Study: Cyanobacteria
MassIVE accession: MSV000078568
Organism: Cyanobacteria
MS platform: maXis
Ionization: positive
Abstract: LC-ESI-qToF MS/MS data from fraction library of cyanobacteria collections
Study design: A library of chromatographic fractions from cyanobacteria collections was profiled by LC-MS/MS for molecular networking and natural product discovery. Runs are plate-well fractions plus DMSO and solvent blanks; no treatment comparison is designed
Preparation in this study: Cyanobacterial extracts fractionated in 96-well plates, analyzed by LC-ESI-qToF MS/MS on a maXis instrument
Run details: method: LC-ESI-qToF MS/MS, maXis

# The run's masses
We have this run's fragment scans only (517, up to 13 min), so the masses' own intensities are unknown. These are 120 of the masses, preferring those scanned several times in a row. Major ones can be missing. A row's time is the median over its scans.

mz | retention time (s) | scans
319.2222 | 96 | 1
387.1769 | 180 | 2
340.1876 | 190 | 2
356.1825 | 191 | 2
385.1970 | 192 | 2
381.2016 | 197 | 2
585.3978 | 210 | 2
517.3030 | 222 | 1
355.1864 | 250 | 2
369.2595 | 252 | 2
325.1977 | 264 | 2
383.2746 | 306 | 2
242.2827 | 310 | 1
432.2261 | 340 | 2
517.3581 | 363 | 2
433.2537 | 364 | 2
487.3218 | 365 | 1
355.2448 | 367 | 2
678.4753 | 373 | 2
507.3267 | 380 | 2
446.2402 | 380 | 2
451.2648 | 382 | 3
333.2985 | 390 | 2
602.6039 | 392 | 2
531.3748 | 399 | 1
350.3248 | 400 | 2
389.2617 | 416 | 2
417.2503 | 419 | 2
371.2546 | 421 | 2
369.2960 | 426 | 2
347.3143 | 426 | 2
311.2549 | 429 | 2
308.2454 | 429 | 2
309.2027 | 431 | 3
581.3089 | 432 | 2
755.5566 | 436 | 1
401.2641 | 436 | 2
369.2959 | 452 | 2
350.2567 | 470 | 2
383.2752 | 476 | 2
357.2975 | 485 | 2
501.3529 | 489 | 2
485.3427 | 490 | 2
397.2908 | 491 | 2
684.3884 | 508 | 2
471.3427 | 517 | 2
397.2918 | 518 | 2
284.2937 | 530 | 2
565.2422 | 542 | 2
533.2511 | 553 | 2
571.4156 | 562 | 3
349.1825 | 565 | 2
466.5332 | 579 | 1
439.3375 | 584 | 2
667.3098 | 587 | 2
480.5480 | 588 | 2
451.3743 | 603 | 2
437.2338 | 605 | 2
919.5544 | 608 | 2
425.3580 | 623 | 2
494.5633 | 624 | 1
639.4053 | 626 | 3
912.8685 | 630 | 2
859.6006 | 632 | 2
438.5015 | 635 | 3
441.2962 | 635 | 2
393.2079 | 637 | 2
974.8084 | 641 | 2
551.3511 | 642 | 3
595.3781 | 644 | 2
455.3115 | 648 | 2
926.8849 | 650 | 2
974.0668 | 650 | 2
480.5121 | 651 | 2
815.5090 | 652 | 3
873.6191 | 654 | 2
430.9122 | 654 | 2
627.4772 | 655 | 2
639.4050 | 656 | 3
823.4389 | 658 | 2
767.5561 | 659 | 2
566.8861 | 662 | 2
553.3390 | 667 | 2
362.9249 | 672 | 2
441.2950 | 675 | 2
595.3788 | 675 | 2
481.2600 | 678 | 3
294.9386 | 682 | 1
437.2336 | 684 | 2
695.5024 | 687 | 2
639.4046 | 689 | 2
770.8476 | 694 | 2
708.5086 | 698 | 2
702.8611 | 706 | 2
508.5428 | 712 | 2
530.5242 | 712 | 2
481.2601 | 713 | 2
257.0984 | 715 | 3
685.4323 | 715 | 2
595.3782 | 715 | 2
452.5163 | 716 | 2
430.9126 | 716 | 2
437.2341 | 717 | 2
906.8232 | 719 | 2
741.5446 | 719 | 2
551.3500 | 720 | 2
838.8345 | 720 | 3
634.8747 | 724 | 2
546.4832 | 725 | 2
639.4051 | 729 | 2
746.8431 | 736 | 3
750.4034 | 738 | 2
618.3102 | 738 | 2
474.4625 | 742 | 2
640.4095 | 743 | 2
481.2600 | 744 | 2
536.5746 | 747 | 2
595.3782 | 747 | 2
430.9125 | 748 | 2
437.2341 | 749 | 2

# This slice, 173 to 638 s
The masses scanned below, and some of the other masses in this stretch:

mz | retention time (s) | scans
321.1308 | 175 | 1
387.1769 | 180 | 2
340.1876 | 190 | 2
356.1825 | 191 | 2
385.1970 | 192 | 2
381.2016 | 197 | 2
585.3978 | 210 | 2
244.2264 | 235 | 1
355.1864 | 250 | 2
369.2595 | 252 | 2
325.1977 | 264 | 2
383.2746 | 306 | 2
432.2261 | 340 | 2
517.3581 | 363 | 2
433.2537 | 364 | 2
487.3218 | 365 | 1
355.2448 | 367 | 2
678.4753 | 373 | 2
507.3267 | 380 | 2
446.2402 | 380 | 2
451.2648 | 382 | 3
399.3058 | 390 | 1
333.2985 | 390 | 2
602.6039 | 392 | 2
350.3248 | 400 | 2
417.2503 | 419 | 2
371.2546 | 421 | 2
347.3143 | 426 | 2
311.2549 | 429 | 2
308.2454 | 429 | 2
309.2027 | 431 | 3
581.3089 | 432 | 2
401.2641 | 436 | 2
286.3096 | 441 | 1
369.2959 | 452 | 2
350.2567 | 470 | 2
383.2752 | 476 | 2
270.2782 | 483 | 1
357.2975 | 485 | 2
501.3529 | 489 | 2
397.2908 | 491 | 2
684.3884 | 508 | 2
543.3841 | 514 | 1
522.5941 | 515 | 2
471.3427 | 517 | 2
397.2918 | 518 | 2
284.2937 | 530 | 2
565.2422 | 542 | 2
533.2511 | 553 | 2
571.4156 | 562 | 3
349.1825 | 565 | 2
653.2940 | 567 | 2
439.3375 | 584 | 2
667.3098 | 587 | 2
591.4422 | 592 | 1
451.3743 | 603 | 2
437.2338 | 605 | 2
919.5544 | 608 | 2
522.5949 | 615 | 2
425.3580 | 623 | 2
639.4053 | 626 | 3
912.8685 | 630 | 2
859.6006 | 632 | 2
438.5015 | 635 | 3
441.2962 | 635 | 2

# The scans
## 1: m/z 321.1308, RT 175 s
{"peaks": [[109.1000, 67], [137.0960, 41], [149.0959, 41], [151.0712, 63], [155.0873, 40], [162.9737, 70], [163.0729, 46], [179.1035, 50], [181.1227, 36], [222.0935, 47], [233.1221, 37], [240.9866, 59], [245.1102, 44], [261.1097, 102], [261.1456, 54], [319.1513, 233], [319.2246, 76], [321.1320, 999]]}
Best ion formula, uncertain: C15H22NaO6+.

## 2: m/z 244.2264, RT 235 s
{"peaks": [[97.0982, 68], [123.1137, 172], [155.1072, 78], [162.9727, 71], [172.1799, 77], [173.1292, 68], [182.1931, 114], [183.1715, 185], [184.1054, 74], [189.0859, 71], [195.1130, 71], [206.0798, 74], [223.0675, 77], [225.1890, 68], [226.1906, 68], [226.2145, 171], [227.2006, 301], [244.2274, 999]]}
Best ion formula, uncertain: C14H30NO2+.

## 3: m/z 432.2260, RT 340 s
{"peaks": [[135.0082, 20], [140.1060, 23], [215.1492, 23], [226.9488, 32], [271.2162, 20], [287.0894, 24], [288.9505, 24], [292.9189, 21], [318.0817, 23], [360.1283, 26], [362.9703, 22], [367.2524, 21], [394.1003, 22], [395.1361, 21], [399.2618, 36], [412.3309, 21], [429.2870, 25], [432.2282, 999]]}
Best ion formula, uncertain: C23H36ClNNaO3+. Another ion of the same compound would help confirm this.

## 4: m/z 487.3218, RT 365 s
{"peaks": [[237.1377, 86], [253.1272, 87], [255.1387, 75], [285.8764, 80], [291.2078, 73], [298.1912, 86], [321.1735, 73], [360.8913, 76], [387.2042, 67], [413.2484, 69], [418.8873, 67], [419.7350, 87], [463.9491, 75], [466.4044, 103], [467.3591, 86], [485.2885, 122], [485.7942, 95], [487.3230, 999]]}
Best ion formula, uncertain: C24H48NaO8+. Another ion of the same compound would help confirm this.

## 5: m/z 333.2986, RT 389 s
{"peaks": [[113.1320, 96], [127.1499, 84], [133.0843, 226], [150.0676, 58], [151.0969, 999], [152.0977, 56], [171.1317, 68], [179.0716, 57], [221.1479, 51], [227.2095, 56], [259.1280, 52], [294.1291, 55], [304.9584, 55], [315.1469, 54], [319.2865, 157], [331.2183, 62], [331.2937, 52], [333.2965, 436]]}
Best ion formula, uncertain: C19H41O4+.
Peaks: m/z 113.1320 C8H17+ | m/z 127.1499 C9H19+ | m/z 151.0969 C6H15O4+ | m/z 319.2865 C18H39O4+ loss of CH2 | m/z 333.2965 precursor
Possible structures for C19H40O4 [M+H]+ (probability): 0.44 2-[2-(2-tridecoxyethoxy)ethoxy]ethanol, CCCCCCCCCCCCCOCCOCCOCCO | 0.56 not listed

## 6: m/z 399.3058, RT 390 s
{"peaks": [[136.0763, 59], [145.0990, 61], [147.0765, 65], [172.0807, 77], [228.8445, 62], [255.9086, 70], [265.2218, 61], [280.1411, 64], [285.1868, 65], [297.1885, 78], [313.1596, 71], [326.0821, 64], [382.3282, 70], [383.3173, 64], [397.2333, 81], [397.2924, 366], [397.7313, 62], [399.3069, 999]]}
Best ion formula, uncertain: C21H44NaO5+. Another ion of the same compound would help confirm this.

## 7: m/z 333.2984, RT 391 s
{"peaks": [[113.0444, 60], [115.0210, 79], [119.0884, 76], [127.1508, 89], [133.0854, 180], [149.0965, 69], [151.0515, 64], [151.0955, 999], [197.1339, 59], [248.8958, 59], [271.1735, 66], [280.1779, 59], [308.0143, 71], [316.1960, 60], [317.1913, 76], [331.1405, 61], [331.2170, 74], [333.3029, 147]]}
Best ion formula, uncertain: C19H41O4+.
Peaks: m/z 151.0955 C6H15O4+ | m/z 333.3029 precursor
Possible structures for C19H40O4 [M+H]+ (probability): 0.48 2-[2-(2-tridecoxyethoxy)ethoxy]ethanol, CCCCCCCCCCCCCOCCOCCOCCO | 0.52 not listed

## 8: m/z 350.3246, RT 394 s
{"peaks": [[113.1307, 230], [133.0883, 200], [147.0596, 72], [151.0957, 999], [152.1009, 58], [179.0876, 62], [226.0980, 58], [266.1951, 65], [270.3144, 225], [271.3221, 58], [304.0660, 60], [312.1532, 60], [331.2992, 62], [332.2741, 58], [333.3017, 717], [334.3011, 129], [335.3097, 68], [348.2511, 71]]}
Best ion formula, uncertain: C19H44NO4+.
Peaks: m/z 113.1307 C8H17+ | m/z 151.0957 C6H15O4+ | m/z 270.3144 C18H40N+ loss of CH4O4 | m/z 333.3017 C19H41O4+ loss of NH3

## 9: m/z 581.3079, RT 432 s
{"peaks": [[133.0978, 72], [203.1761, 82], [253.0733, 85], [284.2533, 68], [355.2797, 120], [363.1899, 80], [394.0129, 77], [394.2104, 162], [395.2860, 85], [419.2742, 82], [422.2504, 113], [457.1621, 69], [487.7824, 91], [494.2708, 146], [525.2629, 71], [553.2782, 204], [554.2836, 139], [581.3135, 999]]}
Best ion formula, uncertain: C35H41N4O4+. A better scan would help confirm this.
Peaks: m/z 133.0978 C5H13N2O2+ | m/z 203.1761 C10H23N2O2+ | m/z 394.2104 C23H28N3O3+ | m/z 419.2742 C32H35+ | m/z 422.2504 C30H32NO+ | m/z 494.2708 C33H36NO3+ loss of C2H5N3O | m/z 553.2782 C33H37N4O4+ loss of C2H4 | m/z 581.3135 precursor

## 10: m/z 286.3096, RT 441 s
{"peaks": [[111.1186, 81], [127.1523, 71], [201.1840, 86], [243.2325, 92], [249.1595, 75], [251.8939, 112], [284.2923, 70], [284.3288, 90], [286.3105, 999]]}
Best ion formula, uncertain: C18H40NO+. A better scan would help confirm this.

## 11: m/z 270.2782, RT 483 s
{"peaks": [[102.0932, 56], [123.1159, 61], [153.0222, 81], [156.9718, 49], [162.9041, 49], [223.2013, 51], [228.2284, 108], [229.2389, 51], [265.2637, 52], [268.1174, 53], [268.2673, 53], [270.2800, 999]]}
Best ion formula, uncertain: C17H36NO+. A better scan would help confirm this.

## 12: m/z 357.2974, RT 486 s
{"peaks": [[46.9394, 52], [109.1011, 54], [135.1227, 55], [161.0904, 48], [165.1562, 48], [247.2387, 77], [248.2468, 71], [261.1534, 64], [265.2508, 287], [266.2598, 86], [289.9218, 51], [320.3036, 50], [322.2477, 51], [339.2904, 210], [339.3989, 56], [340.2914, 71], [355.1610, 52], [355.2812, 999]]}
Best ion formula, uncertain: C21H41O4+. A better scan would help confirm this.

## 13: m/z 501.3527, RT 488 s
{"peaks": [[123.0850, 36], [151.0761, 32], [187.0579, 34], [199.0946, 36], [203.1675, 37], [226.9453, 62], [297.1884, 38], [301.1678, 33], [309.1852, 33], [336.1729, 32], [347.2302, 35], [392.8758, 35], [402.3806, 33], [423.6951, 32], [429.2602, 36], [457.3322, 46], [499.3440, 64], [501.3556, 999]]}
Best ion formula, uncertain: C26H49N2O7+. Another ion of the same compound would help confirm this.

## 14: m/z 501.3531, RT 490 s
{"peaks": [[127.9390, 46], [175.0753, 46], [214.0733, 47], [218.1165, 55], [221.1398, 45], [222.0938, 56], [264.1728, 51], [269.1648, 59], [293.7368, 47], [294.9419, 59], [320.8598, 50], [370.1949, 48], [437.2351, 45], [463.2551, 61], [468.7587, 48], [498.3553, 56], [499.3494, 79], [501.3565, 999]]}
Best ion formula, uncertain: C26H49N2O7+. Another ion of the same compound would help confirm this.

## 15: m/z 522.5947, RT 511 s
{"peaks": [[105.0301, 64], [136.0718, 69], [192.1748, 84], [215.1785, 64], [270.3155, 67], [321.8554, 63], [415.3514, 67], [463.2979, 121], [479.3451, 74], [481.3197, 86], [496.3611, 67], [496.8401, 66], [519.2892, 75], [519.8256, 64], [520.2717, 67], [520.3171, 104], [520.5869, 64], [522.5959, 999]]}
Best ion formula, uncertain: C36H76N+. A better scan would help confirm this.

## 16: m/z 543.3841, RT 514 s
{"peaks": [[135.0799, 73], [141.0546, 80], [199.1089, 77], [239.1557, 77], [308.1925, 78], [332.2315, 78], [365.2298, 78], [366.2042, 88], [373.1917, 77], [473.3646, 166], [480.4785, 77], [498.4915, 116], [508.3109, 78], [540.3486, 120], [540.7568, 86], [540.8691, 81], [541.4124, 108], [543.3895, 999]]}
Best ion formula, uncertain: C28H56NaO8+. Another ion of the same compound would help confirm this.

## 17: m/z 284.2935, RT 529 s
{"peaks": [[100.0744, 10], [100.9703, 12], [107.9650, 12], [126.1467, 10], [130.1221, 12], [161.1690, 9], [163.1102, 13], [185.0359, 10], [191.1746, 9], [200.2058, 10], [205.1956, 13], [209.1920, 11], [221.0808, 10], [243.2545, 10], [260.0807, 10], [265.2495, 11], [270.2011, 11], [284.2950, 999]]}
Best ion formula, uncertain: C18H38NO+. A better scan would help confirm this.

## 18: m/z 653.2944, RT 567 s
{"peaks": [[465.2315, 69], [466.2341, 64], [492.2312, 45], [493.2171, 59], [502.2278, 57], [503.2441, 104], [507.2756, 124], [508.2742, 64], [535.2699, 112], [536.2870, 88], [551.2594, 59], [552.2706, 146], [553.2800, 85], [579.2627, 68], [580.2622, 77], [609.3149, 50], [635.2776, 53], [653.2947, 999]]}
Likely formula C37H40N4O7 ([M+H]+, ion C37H41N4O7+). A better scan would help confirm this.
Peaks: m/z 536.2870 C34H38N3O3+ | m/z 553.2800 C33H37N4O4+ | m/z 579.2627 C34H35N4O5+ loss of C3H6O2 | m/z 580.2622 C36H38NO6+ loss of CH3N3O | m/z 653.2947 precursor

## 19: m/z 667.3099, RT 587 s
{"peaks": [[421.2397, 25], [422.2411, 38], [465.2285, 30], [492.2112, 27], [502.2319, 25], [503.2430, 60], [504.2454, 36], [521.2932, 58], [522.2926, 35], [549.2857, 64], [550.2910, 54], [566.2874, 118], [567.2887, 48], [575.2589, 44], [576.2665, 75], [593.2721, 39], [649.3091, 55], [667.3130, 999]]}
Likely formula C38H42N4O7 ([M+H]+, ion C38H43N4O7+). Class: Tetrapyrroles and derivatives.
Peaks: m/z 422.2411 C25H32N3O3+ | m/z 576.2665 C32H38N3O7+ loss of C6H5N | m/z 593.2721 C35H37N4O5+ loss of C3H6O2 | m/z 649.3091 C38H41N4O6+ loss of H2O | m/z 667.3130 precursor
Possible structures for C38H42N4O7 [M+H]+ (probability): 0.44 C=Cc1c(C)c2cc3nc(c4c5nc(cc6[nH]c(cc1[nH]2)c(C)c6CC)C(C)=C5C(=O)OC4(O)C(=O)OCC)C(CCC(=O)OCC)C3C | 0.06 COC(=O)CCC1=C(C)C2=NC1=CC1=NC(=Cc3[nH]c(c(=C(C)O)c3C)=CC3=NC(=C2)C(CCC(=O)OC)=C3C)C(C)=C1CCC(=O)OC | 0.04 CCOC(=O)CC(O)=c1c(C)c2[nH]c1=CC1=NC(=CC3=NC(=CC4=NC(=C2)C(C)=C4CCC(=O)OC)C(CCC(=O)OC)=C3C)C(C)=C1C | 0.46 not listed

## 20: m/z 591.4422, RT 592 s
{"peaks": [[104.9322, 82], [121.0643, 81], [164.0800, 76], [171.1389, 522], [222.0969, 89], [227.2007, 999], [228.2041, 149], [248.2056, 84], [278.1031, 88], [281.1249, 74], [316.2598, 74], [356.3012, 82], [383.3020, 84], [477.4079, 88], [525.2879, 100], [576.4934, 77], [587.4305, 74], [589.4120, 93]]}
[M+H]+ of C32H62O9; a weak lead is CCCCCCCCCCCC(=O)OCCOCCOCCOCCOCCOCCOC(=O)CCCCCCC or something close to it. A better scan would help confirm this.
Peaks: m/z 121.0643 C8H9O+ | m/z 171.1389 C10H19O2+ | m/z 227.2007 C14H27O2+ | m/z 281.1249 C11H21O8+

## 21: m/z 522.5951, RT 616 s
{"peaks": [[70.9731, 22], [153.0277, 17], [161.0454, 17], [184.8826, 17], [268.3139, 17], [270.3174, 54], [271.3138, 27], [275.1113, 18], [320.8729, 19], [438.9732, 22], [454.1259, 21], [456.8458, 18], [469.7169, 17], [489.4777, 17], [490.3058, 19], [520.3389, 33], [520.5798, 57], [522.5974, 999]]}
Best ion formula, uncertain: C36H76N+. A better scan would help confirm this.

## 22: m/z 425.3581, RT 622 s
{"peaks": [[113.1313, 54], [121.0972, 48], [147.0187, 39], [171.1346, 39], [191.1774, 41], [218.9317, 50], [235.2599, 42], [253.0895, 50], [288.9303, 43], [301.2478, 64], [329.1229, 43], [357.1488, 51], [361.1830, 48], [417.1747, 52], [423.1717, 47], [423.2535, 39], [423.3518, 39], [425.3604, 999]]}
Best ion formula, uncertain: C24H50NaO4+. Another ion of the same compound would help confirm this.

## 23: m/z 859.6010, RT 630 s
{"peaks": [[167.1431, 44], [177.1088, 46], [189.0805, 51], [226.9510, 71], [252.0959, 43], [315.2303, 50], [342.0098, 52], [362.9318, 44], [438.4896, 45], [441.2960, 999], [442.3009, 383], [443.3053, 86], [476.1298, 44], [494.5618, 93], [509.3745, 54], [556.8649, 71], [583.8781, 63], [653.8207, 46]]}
Composition C52H84NaO8+; not identified further. A better scan would help confirm this.
Peaks: m/z 167.1431 C11H19O+ | m/z 509.3745 C35H50NaO+

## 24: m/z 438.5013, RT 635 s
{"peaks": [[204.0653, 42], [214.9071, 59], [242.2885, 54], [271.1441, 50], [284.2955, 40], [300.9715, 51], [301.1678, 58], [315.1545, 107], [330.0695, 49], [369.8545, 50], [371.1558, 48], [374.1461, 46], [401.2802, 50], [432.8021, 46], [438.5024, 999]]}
Best ion formula, uncertain: C30H64N+. A better scan would help confirm this.

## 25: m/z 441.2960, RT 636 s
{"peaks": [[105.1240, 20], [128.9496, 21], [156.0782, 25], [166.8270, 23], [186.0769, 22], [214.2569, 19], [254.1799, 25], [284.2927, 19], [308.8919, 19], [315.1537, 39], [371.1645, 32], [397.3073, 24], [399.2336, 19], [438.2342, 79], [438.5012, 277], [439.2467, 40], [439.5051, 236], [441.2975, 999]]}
Best ion formula, uncertain: C26H42NaO4+. A better scan would help confirm this.

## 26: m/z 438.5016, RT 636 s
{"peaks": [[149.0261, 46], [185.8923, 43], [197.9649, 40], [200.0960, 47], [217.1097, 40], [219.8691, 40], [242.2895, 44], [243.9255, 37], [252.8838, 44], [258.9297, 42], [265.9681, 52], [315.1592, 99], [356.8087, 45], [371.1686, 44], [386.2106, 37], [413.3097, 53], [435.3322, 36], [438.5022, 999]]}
Best ion formula, uncertain: C30H64N+. A better scan would help confirm this.

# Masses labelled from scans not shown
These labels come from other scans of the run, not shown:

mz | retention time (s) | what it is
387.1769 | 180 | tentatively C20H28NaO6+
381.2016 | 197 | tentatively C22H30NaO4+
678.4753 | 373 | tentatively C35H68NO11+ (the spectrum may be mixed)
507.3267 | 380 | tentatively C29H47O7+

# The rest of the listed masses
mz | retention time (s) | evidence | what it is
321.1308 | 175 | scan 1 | tentatively C15H22NaO6+
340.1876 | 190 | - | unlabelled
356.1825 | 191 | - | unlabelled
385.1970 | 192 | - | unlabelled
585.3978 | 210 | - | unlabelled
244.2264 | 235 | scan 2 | tentatively C14H30NO2+
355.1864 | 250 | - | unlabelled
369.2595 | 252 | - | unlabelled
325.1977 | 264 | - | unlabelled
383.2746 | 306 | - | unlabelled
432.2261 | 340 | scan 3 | tentatively C23H36ClNNaO3+
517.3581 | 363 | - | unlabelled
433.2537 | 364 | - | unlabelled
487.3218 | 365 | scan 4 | tentatively C24H48NaO8+
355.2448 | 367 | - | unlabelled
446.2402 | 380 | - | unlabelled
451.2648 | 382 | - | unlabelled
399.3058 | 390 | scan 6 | tentatively C21H44NaO5+
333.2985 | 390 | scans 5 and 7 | tentatively C19H41O4+
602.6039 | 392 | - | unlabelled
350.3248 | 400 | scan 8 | tentatively C19H44NO4+
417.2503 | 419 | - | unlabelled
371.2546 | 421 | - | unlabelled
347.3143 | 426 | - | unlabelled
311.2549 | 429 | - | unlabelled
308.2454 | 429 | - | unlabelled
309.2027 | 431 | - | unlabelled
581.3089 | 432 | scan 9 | tentatively C35H41N4O4+
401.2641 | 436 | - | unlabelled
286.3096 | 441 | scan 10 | tentatively C18H40NO+
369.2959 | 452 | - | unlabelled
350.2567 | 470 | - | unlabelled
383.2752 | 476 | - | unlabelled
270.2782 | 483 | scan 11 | tentatively C17H36NO+
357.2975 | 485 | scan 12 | tentatively C21H41O4+
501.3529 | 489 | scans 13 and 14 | tentatively C26H49N2O7+
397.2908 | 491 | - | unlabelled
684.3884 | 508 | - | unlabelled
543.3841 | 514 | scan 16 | tentatively C28H56NaO8+
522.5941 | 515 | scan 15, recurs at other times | tentatively C36H76N+ (perhaps background, or a peak's tail)
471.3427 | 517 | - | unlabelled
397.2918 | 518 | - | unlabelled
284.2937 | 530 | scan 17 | tentatively C18H38NO+
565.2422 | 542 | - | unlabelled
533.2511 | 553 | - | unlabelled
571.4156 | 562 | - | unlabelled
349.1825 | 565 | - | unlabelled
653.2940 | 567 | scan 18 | probably C37H40N4O7 [M+H]+
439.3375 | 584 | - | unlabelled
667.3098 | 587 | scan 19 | probably C38H42N4O7 [M+H]+
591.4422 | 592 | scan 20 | tentatively CCCCCCCCCCCC(=O)OCCOCCOCCOCCOCCOCCOC(=O)CCCCCCC or an isomer, C32H62O9 [M+H]+, usually a lab contaminant
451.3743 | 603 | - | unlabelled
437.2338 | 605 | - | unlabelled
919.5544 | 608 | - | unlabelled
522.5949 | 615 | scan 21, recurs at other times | tentatively C36H76N+ (perhaps background, or a peak's tail)
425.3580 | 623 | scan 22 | tentatively C24H50NaO4+
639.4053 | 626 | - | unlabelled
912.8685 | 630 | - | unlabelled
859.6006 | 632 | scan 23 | probably C52H84NaO8+
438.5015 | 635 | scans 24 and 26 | tentatively C30H64N+
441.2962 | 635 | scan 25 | tentatively C26H42NaO4+